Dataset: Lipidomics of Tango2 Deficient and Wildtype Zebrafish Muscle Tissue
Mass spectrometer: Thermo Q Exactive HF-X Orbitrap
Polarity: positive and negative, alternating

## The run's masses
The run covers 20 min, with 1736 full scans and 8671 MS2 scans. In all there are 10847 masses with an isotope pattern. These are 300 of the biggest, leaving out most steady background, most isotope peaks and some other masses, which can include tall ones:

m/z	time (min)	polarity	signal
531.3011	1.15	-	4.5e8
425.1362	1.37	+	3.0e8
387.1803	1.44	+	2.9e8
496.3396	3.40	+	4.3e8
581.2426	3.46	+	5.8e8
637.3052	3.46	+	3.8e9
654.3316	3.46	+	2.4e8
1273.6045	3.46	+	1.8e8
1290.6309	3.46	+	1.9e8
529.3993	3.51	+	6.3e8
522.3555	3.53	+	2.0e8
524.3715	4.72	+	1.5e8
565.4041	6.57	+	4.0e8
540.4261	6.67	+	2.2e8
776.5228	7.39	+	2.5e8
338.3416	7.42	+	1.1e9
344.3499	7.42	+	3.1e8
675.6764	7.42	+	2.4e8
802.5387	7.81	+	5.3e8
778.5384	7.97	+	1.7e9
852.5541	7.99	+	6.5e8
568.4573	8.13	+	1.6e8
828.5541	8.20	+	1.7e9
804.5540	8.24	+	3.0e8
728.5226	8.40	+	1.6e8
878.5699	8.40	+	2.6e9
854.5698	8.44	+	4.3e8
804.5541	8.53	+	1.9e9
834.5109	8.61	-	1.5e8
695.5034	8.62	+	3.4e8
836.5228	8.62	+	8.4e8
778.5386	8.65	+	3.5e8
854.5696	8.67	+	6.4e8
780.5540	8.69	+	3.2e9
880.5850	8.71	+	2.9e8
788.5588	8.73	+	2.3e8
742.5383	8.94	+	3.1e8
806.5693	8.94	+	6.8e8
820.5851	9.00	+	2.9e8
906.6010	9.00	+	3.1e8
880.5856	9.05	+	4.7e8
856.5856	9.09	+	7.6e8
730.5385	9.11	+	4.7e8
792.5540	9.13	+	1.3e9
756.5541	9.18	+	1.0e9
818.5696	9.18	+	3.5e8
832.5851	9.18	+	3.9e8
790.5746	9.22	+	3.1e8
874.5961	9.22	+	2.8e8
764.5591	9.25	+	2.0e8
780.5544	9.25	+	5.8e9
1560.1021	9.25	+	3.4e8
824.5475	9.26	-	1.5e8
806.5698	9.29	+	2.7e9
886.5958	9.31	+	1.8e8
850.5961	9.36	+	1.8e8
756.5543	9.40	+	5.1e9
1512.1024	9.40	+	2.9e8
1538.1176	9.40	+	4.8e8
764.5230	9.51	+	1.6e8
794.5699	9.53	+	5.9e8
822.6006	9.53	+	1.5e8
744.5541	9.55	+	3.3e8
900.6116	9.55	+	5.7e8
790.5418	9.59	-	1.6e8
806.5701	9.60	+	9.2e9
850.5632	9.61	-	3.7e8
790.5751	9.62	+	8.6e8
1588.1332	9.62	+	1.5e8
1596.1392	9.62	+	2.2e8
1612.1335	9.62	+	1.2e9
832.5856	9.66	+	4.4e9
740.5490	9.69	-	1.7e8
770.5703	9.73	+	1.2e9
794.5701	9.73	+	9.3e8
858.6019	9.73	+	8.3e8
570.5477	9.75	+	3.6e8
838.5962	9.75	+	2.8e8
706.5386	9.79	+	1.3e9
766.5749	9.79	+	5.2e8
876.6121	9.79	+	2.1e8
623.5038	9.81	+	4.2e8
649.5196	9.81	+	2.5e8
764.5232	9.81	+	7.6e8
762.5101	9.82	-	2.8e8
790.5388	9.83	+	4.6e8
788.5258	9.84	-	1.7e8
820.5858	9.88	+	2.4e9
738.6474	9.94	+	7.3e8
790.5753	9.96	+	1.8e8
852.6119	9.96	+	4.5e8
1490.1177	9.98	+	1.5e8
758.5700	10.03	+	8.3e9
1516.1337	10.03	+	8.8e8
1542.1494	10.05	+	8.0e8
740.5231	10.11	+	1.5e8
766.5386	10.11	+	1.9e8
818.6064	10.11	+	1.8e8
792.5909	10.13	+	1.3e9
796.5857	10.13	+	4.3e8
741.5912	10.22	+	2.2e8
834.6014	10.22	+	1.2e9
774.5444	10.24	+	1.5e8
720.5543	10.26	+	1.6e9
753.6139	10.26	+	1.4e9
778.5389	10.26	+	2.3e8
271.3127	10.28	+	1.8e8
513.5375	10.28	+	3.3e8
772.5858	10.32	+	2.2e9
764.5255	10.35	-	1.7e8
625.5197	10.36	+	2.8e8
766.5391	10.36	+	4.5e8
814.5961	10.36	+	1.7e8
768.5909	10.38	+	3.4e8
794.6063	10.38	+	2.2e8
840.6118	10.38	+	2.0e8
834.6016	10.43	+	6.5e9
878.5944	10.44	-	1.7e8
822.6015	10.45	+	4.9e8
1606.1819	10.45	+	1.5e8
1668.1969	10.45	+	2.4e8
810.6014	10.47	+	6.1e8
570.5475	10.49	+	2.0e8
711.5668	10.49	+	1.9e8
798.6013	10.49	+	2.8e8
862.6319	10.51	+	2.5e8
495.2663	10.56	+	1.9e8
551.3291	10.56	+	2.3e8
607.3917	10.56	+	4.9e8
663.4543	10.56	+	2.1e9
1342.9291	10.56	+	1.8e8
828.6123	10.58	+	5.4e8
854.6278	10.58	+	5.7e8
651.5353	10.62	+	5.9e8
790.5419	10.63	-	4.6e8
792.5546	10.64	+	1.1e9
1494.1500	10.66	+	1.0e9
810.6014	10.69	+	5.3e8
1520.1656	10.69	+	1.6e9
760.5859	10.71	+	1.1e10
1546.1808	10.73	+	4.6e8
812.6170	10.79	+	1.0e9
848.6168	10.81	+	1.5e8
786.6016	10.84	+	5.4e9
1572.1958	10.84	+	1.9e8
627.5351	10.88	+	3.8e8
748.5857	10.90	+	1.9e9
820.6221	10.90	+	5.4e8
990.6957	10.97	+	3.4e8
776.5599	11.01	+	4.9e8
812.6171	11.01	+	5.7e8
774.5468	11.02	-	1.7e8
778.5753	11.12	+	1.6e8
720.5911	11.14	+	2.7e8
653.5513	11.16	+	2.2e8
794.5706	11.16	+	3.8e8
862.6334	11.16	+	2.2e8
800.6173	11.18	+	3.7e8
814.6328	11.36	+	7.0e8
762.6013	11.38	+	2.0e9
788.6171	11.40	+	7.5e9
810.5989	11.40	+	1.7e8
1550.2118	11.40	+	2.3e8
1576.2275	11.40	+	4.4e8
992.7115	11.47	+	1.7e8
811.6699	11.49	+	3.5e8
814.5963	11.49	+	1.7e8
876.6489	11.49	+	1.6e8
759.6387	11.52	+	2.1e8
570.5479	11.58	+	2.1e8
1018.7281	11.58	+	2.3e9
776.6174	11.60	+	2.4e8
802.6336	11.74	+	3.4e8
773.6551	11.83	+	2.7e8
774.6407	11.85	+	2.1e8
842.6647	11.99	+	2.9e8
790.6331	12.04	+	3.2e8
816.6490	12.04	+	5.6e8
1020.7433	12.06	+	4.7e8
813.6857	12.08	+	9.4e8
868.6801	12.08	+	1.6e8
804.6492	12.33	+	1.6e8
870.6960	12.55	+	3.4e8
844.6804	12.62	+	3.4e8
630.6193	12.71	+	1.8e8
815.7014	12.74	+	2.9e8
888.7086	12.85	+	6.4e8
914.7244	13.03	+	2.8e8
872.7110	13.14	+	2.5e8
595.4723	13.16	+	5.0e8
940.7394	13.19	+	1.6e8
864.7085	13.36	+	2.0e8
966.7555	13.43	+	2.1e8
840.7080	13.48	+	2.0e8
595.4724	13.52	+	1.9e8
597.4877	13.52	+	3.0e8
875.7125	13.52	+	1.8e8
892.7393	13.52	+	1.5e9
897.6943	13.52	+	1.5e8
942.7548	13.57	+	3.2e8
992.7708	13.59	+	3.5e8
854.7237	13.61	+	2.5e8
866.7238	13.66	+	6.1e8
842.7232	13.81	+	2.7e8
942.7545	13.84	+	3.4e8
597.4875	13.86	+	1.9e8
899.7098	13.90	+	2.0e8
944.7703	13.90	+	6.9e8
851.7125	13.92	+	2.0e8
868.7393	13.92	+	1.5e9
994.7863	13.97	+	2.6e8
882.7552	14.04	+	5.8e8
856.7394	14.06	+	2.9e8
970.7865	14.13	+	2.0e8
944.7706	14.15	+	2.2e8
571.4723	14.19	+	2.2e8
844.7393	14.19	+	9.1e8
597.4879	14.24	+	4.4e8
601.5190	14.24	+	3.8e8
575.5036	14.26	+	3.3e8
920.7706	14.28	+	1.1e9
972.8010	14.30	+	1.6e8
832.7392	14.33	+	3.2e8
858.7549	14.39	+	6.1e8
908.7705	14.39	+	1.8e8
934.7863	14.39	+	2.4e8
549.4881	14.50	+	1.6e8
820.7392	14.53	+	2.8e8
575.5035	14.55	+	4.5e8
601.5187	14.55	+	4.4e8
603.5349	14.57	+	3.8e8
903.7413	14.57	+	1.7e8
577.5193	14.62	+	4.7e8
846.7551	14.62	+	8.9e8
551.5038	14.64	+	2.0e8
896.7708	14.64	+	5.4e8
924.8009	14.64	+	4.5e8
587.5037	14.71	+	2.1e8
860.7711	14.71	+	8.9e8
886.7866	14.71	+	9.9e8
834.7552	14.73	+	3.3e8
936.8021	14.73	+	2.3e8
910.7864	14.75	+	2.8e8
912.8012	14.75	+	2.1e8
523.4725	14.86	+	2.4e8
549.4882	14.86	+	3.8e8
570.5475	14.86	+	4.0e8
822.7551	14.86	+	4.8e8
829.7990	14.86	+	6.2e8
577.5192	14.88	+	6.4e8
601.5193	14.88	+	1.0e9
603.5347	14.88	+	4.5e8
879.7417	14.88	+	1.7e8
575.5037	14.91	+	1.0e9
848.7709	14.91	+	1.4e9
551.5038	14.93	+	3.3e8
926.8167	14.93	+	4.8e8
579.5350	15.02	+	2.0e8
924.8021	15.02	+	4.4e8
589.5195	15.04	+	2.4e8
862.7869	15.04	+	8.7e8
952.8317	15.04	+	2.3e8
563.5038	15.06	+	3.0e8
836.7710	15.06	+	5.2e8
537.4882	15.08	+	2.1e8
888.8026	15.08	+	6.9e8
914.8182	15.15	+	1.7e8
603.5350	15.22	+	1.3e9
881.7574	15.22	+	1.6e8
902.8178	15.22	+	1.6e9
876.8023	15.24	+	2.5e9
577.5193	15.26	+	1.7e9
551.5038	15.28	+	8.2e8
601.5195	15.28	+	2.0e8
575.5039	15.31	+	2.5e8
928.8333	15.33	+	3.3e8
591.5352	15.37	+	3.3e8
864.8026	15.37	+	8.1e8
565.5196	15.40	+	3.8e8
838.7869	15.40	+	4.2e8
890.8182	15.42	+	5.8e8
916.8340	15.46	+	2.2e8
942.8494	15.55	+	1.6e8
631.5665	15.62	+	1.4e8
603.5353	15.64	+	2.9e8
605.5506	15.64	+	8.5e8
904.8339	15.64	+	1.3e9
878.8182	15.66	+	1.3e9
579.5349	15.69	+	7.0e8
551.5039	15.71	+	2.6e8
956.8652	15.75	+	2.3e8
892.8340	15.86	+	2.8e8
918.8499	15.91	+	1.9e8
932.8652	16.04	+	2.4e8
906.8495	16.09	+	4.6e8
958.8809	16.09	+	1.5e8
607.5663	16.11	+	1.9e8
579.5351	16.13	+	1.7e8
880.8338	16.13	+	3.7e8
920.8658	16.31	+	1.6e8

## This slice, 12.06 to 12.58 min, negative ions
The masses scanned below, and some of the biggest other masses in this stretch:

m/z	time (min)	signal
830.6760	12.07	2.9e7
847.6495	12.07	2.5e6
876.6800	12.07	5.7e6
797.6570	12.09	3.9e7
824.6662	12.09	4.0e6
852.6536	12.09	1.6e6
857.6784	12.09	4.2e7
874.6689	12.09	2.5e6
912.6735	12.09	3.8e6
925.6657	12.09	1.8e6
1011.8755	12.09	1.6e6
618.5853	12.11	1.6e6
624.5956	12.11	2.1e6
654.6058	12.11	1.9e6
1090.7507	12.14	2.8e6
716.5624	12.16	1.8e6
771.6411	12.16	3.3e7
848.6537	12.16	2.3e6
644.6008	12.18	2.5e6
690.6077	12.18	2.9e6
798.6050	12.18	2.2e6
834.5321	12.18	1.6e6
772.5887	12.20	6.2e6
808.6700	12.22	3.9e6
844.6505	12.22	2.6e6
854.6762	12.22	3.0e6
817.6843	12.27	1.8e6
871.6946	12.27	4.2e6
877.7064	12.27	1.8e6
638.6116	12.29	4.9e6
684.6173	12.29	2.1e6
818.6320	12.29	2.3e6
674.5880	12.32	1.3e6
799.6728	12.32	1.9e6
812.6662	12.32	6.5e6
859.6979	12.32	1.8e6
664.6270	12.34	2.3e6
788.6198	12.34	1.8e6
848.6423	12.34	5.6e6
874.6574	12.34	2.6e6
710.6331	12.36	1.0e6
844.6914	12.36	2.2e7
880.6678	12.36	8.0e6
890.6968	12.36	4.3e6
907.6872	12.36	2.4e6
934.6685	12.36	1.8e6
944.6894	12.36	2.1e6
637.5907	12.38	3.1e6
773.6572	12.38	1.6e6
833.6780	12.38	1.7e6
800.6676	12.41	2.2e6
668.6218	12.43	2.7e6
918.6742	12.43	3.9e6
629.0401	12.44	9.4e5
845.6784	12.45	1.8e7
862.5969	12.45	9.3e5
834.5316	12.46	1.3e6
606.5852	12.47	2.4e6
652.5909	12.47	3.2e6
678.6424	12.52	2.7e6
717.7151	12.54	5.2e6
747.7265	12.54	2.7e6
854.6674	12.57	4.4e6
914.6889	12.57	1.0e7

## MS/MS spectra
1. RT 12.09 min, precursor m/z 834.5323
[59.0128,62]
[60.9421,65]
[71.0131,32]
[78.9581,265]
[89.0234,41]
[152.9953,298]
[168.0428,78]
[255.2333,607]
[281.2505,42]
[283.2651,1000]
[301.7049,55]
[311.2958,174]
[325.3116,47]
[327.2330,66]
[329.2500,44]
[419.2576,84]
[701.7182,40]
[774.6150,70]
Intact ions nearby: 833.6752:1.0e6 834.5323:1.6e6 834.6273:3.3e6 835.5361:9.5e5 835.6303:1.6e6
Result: [M-H]- of PS 40:6, C46H78NO10P. A better scan would help confirm this. The spectrum may be mixed.
Peak formulas, by exact mass: 419.2576: C21H40O6P- | 329.2500: C22H33O2- | 325.3116: C21H41O2- | 311.2958: C20H39O2- | 283.2651: C18H35O2- | 281.2505: C18H33O2- | 255.2333: C16H31O2- | 168.0428: C4H11NO4P-

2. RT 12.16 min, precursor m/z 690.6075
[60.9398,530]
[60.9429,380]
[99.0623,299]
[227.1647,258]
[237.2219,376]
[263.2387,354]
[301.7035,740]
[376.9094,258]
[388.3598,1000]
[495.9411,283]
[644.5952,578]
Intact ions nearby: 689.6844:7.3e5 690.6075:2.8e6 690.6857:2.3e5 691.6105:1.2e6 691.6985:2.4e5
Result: Composition C43H80NO5-; not identified further. This ion alone may not settle the call.

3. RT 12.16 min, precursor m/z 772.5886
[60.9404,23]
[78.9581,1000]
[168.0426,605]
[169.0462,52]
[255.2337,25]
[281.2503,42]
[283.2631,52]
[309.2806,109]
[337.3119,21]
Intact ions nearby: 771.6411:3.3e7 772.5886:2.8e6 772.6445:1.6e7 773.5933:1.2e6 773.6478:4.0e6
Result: Best ion formula, uncertain: C43H83NO8P-. The spectrum may be mixed.

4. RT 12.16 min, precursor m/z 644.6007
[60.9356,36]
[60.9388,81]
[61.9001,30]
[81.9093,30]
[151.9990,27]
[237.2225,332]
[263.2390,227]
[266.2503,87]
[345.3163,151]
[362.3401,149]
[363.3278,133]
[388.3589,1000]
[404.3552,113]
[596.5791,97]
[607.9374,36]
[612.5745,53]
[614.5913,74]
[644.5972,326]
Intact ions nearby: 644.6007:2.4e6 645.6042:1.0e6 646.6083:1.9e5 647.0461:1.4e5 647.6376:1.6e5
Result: Composition C42H78NO3-; not identified further. Class: Sphingolipids.
Peak formulas, by exact mass: 644.5972: precursor | 614.5913: C41H76NO2- (loss of CH2O) | 612.5745: C41H74NO2- (loss of CH4O) | 596.5791: C41H74NO- (loss of CH4O2) | 404.3552: C26H46NO2- | 388.3589: C26H46NO- | 363.3278: C24H43O2- | 345.3163: C24H41O- | 266.2503: C17H32NO- | 263.2390: C18H31O- | 237.2225: C16H29O-

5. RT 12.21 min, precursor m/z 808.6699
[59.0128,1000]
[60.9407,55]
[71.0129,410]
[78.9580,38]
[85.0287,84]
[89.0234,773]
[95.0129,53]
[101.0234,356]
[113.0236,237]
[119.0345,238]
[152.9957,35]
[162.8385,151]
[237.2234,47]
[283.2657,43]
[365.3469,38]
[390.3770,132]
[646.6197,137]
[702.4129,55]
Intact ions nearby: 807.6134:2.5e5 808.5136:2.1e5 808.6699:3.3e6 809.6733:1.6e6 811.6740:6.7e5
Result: Best ion formula, uncertain: C48H90NO8-. This ion alone may not settle the call.

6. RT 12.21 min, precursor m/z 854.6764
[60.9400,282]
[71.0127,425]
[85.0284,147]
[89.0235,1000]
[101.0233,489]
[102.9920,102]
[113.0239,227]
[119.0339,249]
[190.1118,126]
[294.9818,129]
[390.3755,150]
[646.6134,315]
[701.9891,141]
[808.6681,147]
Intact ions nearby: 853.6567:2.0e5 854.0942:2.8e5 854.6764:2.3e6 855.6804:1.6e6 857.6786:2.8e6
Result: Best ion formula, uncertain: C49H92NO10-.

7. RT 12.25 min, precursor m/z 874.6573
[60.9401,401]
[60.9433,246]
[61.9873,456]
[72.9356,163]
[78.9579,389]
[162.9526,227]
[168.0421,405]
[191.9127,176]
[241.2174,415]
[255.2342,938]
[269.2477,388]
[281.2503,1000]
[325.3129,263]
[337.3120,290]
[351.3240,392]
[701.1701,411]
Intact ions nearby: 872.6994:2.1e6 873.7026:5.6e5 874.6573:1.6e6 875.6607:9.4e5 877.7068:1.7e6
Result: Best ion formula, uncertain: C48H93NO10P-. A better scan would help confirm this.

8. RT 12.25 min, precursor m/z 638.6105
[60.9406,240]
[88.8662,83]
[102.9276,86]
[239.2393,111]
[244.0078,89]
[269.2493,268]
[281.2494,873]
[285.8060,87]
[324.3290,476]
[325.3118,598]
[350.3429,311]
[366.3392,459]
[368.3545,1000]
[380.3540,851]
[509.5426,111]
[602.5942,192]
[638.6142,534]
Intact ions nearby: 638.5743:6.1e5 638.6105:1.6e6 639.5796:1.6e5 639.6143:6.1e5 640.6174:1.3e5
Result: Composition C40H80NO4-; not identified further. Class: Sphingolipids.
Peak formulas, by exact mass: 638.6142: precursor | 380.3540: C24H46NO2- | 368.3545: C23H46NO2- | 366.3392: C23H44NO2- | 350.3429: C23H44NO- | 325.3118: C21H41O2- | 324.3290: C21H42NO- | 281.2494: C18H33O2- | 269.2493: C17H33O2- | 239.2393: C16H31O-

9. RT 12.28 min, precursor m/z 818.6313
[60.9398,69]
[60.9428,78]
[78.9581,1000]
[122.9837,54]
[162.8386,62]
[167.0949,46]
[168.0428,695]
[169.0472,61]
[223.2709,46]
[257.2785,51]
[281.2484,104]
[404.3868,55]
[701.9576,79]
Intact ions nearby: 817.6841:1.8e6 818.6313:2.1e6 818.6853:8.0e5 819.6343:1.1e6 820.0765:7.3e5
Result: Best ion formula, uncertain: C46H89ClNO8-. This ion alone may not settle the call.

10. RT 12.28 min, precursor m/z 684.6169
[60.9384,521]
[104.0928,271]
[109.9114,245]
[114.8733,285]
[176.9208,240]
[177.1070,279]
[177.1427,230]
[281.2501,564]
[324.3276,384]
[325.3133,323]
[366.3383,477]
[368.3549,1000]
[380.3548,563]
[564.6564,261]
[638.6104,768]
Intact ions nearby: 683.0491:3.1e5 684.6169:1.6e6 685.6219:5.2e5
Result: Comes out with scan 8, and together they fit one molecule, C40H81NO4, as [M-H]- there and [M+HCOO]- here. The ion is then C41H82NO6-.
Peak formulas, by exact mass: 638.6104: C40H80NO4- (loss of CH2O2) | 380.3548: C24H46NO2- | 368.3549: C23H46NO2- | 366.3383: C23H44NO2- | 325.3133: C21H41O2- | 324.3276: C21H42NO- | 281.2501: C18H33O2-

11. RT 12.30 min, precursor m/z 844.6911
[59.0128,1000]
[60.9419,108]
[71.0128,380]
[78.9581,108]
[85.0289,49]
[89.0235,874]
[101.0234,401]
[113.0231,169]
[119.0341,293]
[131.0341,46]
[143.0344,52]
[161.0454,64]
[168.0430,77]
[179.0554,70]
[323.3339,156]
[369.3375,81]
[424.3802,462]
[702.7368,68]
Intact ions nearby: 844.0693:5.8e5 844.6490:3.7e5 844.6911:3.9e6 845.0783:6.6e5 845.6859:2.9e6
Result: Best ion formula, uncertain: C48H94NO10-.

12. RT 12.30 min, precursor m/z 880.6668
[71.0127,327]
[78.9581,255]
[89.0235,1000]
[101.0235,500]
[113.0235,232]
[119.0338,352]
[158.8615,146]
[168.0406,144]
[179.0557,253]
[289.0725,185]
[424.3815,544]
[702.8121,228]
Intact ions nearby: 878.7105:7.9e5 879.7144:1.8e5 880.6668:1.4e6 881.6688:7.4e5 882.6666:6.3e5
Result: Appears at about the same time as scan 11, and the two masses fit one molecule, C48H95NO10, as [M-H]- there and [M+Cl]- here. So this ion is probably C48H95ClNO10-.

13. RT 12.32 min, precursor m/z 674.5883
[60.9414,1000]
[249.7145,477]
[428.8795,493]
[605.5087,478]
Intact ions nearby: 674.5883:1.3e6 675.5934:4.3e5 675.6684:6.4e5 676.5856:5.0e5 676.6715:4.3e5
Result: Elutes with scan 8, and the two masses fit one molecule, C40H81NO4, as [M-H]- there and [M+Cl]- here. That would make the ion C40H81ClNO4-.

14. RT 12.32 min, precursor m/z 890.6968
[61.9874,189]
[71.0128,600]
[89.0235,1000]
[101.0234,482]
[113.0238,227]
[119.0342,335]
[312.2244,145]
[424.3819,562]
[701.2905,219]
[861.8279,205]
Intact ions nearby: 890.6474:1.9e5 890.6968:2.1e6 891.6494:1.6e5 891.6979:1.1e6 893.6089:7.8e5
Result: Appears at about the same time as scan 11, and the two masses fit one molecule, C48H95NO10, as [M-H]- there and [M+HCOO]- here. That would make the ion C49H96NO12-.

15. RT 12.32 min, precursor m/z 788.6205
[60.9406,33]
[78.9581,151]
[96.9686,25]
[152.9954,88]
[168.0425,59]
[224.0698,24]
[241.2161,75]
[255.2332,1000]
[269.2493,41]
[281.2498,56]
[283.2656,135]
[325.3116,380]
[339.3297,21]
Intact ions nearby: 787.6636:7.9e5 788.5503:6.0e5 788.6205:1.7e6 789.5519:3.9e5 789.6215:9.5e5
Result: A weak lead: PC 36:0, C44H88NO8P, [M-H]-.
Peak formulas, by exact mass: 325.3116: C21H41O2- | 283.2656: C18H35O2- | 281.2498: C18H33O2- | 269.2493: C17H33O2- | 255.2332: C16H31O2-

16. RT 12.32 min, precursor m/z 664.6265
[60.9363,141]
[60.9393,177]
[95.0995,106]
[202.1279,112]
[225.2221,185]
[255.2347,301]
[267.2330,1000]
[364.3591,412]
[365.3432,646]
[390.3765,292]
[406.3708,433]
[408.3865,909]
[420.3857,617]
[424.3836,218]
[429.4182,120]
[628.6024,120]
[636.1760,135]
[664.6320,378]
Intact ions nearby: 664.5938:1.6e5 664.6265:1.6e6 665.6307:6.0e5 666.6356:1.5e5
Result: Composition C42H82NO4-; not identified further. Class: Sphingolipids.
Peak formulas, by exact mass: 664.6320: precursor | 420.3857: C27H50NO2- | 408.3865: C26H50NO2- | 406.3708: C26H48NO2- | 390.3765: C26H48NO- | 365.3432: C24H45O2- | 364.3591: C24H46NO- | 267.2330: C17H31O2- | 255.2347: C16H31O2-

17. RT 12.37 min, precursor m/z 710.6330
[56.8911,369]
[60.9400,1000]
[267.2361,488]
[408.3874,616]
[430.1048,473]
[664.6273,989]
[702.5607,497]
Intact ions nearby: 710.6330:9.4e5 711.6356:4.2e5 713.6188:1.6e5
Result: Best ion formula, uncertain: C43H84NO6-. Much of the strong signal is not assigned to this ion.

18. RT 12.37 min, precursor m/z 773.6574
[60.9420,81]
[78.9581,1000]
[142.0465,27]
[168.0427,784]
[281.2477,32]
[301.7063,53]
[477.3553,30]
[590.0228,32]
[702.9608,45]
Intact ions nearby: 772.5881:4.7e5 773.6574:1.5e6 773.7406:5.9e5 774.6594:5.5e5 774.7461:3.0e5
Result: Best ion formula, uncertain: C44H90N2O6P-. This ion alone may not settle the call.

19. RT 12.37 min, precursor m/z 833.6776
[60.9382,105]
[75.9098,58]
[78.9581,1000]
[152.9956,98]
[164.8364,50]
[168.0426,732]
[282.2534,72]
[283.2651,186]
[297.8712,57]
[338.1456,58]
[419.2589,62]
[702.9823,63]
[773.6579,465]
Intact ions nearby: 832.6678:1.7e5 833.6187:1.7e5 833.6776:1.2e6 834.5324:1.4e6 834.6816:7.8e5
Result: sphingomyelin; SM 40:0;O2; C45H93N2O6P; [M+HCOO]-.
Peak formulas, by exact mass: 773.6579: C44H90N2O6P- (loss of C2H4O2) | 283.2651: C18H35O2- | 168.0426: C8H8O4-•

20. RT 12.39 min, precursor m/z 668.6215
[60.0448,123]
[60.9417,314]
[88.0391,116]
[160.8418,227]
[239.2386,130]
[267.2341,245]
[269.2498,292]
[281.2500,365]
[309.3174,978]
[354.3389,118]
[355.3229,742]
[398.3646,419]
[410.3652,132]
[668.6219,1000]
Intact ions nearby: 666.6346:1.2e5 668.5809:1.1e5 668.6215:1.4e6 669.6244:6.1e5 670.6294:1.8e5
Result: Best ion formula, uncertain: C41H82NO5-. This ion alone may not settle the call.
Peak formulas, by exact mass: 668.6219: precursor | 410.3652: C25H48NO3- | 398.3646: C24H48NO3- | 355.3229: C22H43O3- | 354.3389: C22H44NO2- | 309.3174: C21H41O- | 281.2500: C18H33O2- | 269.2498: C17H33O2- | 267.2341: C17H31O2- | 239.2386: C16H31O- | 60.0448: C2H6NO-

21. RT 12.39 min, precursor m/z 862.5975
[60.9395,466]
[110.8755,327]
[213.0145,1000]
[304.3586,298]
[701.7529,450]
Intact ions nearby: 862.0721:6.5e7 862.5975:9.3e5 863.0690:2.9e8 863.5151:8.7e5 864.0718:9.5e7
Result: Best ion formula, uncertain: C49H85NO9P-. The spectrum may be mixed.

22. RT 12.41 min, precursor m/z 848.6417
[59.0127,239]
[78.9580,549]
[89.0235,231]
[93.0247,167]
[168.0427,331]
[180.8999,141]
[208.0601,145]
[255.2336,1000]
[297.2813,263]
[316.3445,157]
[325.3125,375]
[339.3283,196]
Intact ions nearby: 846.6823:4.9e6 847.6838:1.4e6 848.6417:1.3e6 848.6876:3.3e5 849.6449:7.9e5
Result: Probably HexCer 41:1;O3, C47H91NO9, as [M+Cl]-. This ion alone may not settle the call.
Peak formulas, by exact mass: 339.3283: C22H43O2- | 325.3125: C21H41O2- | 297.2813: C19H37O2- | 255.2336: C16H31O2- | 168.0427: C8H8O4-•

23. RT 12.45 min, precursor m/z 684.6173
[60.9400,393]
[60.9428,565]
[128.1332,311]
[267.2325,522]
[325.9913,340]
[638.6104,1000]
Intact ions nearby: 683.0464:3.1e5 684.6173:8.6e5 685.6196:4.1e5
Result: This mass peaks at the same time as that of scan 8, and the two masses fit one molecule, C40H81NO4, as [M-H]- there and [M+HCOO]- here. The ion is then C41H82NO6-.

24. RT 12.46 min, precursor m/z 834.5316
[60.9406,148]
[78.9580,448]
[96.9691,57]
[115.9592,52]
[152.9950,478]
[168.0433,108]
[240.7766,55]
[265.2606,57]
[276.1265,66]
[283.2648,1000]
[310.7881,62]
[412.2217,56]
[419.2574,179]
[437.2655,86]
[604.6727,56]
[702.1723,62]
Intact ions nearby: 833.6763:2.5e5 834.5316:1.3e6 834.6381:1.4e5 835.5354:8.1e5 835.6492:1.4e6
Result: Ion C46H77NO10P-, likely [M-H]- of C46H78NO10P; structure open. Class: Glycerophospholipids. A better scan would help confirm this.
Peak formulas, by exact mass: 419.2574: C21H40O6P- | 283.2648: C18H35O2- | 168.0433: C4H11NO4P- | 96.9691: H2O4P-

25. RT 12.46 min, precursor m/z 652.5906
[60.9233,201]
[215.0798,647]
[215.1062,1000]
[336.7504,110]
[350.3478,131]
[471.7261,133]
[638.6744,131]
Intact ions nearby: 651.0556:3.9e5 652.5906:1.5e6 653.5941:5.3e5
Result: Composition C40H78NO5-; not identified further. This ion alone may not settle the call.

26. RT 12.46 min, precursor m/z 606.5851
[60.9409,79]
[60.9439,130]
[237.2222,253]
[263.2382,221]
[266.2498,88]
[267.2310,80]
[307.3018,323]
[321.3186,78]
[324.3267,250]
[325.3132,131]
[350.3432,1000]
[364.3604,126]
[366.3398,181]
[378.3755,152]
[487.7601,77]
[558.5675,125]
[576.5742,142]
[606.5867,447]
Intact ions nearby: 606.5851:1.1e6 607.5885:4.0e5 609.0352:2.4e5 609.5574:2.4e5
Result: Ion C39H76NO3-, likely [M-H]- of C39H77NO3; structure open. Class: Sphingolipids.
Peak formulas, by exact mass: 606.5867: precursor | 576.5742: C38H74NO2- (loss of CH2O) | 378.3755: C25H48NO- | 366.3398: C23H44NO2- | 364.3604: C24H46NO- | 350.3432: C23H44NO- | 325.3132: C21H41O2- | 321.3186: C22H41O- | 307.3018: C21H39O- | 266.2498: C17H32NO- | 263.2382: C18H31O-

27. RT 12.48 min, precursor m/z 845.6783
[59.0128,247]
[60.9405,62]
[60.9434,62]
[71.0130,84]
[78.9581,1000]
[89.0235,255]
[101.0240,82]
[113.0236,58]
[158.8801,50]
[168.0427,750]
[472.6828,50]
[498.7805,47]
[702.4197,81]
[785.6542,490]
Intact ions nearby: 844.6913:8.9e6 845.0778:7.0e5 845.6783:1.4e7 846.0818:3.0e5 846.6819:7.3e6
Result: SM 41:1;O2, C46H93N2O6P, [M+HCOO]-; sphingomyelin by its class-specific fragments.
Peak formulas, by exact mass: 785.6542: C45H90N2O6P- (loss of C2H4O2) | 168.0427: C8H8O4-• | 101.0240: C4H5O3-

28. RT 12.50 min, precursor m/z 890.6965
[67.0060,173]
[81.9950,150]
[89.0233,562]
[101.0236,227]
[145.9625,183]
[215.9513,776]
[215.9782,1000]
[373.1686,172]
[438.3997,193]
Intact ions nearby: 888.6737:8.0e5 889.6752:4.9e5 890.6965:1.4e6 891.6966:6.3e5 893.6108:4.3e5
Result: This mass peaks at the same time as that of scan 11, and the two masses fit one molecule, C48H95NO10, as [M-H]- there and [M+HCOO]- here. That would make the ion C49H96NO12-.

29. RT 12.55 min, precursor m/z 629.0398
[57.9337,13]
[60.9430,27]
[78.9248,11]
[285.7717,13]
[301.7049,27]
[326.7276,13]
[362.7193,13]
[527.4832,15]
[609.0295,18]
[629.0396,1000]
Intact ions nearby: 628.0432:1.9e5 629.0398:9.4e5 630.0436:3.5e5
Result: Likely inorganic or metal-containing ion.

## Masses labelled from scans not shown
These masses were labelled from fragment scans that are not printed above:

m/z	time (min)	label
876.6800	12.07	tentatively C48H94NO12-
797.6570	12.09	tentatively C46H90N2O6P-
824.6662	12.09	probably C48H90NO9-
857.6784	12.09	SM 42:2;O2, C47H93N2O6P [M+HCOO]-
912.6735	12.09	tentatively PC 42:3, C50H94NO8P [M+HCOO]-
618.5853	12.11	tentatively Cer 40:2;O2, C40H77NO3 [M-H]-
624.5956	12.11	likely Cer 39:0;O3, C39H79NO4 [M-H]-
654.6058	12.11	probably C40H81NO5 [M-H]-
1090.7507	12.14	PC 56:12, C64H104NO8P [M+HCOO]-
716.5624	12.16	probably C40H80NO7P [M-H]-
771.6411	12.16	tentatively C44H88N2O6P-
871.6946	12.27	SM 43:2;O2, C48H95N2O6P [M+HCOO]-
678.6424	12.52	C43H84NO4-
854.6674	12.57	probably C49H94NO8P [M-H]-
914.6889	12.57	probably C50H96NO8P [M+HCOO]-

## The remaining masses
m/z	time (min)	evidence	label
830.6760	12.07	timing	probably [M-H]- of the molecule that gives 876.6800 (tentatively C47H93NO10)
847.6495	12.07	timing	probably [M+Cl]- of the molecule that gives 857.6784 (SM 42:2;O2)
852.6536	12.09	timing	probably [M+Na-2H]- of the molecule that gives 876.6800 (tentatively C47H93NO10)
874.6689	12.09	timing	probably [M+NO3]- of the molecule that gives 857.6784 (SM 42:2;O2)
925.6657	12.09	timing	probably [M+HCOO+HCOONa]- of the molecule that gives 857.6784 (SM 42:2;O2)
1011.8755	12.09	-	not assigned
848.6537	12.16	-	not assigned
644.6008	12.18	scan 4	C42H78NO3-
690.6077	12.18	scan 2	probably C43H80NO5-
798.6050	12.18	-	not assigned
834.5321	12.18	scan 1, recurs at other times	likely PS 40:6, C46H78NO10P [M-H]- (the spectrum may be mixed) (perhaps background, or a peak's tail)
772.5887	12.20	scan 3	tentatively C43H83NO8P- (the spectrum may be mixed)
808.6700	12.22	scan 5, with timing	probably [M-H]- of the molecule that gives 854.6762 (tentatively C48H91NO8)
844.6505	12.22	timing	probably [M+Cl]- of the molecule that gives 854.6762 (tentatively C48H91NO8)
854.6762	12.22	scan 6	tentatively C49H92NO10-, which with 808.6700 and 844.6505 fits [M+HCOO]- of C48H91NO8
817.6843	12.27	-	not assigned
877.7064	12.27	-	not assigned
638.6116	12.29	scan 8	C40H80NO4-, which with 684.6173 and 674.5880 fits [M-H]- of C40H81NO4
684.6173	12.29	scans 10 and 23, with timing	probably [M+HCOO]- of the molecule that gives 638.6116 (C40H81NO4)
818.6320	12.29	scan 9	tentatively C46H89ClNO8-
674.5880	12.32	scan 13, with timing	probably [M+Cl]- of the molecule that gives 638.6116 (C40H81NO4)
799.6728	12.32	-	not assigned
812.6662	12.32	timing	probably [M-H]- of the molecule that gives 848.6423 (likely HexCer 41:1;O3)
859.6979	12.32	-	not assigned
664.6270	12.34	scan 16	C42H82NO4-
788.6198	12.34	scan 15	tentatively PC 36:0, C44H88NO8P [M-H]-
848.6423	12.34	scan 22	likely HexCer 41:1;O3, C47H91NO9 [M+Cl]-
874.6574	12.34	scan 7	tentatively C48H93NO10P-
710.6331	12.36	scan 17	tentatively C43H84NO6- (the spectrum may be mixed)
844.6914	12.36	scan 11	tentatively C48H94NO10-, which with 890.6968, 880.6678 and 907.6872 fits [M-H]- of C48H95NO10
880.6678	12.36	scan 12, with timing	probably [M+Cl]- of the molecule that gives 844.6914 (tentatively C48H95NO10)
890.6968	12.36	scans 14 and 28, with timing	probably [M+HCOO]- of the molecule that gives 844.6914 (tentatively C48H95NO10)
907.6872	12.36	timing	probably [M+NO3]- of the molecule that gives 844.6914 (tentatively C48H95NO10)
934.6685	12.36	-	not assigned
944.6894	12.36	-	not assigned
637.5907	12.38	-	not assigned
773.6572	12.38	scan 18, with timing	C44H90N2O6P-, probably an in-source fragment of the molecule that gives 833.6780 (SM 40:0;O2)
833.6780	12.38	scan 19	SM 40:0;O2, C45H93N2O6P [M+HCOO]-
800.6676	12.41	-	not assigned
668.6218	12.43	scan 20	tentatively C41H82NO5-
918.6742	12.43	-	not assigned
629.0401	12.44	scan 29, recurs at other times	probably an inorganic or metal-containing ion (perhaps background, or a peak's tail)
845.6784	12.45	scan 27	SM 41:1;O2, C46H93N2O6P [M+HCOO]-
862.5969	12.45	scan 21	tentatively C49H85NO9P- (the spectrum may be mixed)
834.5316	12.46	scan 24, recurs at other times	probably C46H78NO10P [M-H]- (perhaps background, or a peak's tail)
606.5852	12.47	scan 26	probably C39H77NO3 [M-H]-
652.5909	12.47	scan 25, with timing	probably [M+HCOO]- of the molecule that gives 606.5852 (C39H77NO3)
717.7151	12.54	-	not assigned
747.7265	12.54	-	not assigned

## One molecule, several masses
- At 12.07 min, 3 masses probably come from one molecule, C47H93NO10: 876.6800 [M+HCOO]-, 830.6760 [M-H]- and 852.6536 [M+Na-2H]-.
- At 12.09 min, 4 masses probably come from one molecule, SM 42:2;O2 (C47H93N2O6P): 857.6784 [M+HCOO]-, 847.6495 [M+Cl]-, 874.6689 [M+NO3]- and 925.6657 [M+HCOO+HCOONa]-.
- At 12.22 min, 3 masses probably come from one molecule, C48H91NO8: 854.6762 [M+HCOO]-, 808.6700 [M-H]- and 844.6505 [M+Cl]-.
- At 12.29 min, 3 masses probably come from one molecule, C40H81NO4: 638.6116 [M-H]-, 684.6173 [M+HCOO]- and 674.5880 [M+Cl]-.
- At 12.34 min, 2 masses probably come from one molecule, likely HexCer 41:1;O3 (C47H91NO9): 848.6423 [M+Cl]- and 812.6662 [M-H]-.
- At 12.36 min, 4 masses probably come from one molecule, C48H95NO10: 844.6914 [M-H]-, 890.6968 [M+HCOO]-, 880.6678 [M+Cl]- and 907.6872 [M+NO3]-.
- At 12.38 min, 2 masses probably come from one molecule, SM 40:0;O2 (C45H93N2O6P): 833.6780 [M+HCOO]- and 773.6572 fragment.
- At 12.47 min, 2 masses probably come from one molecule, C39H77NO3: 606.5852 [M-H]- and 652.5909 [M+HCOO]-.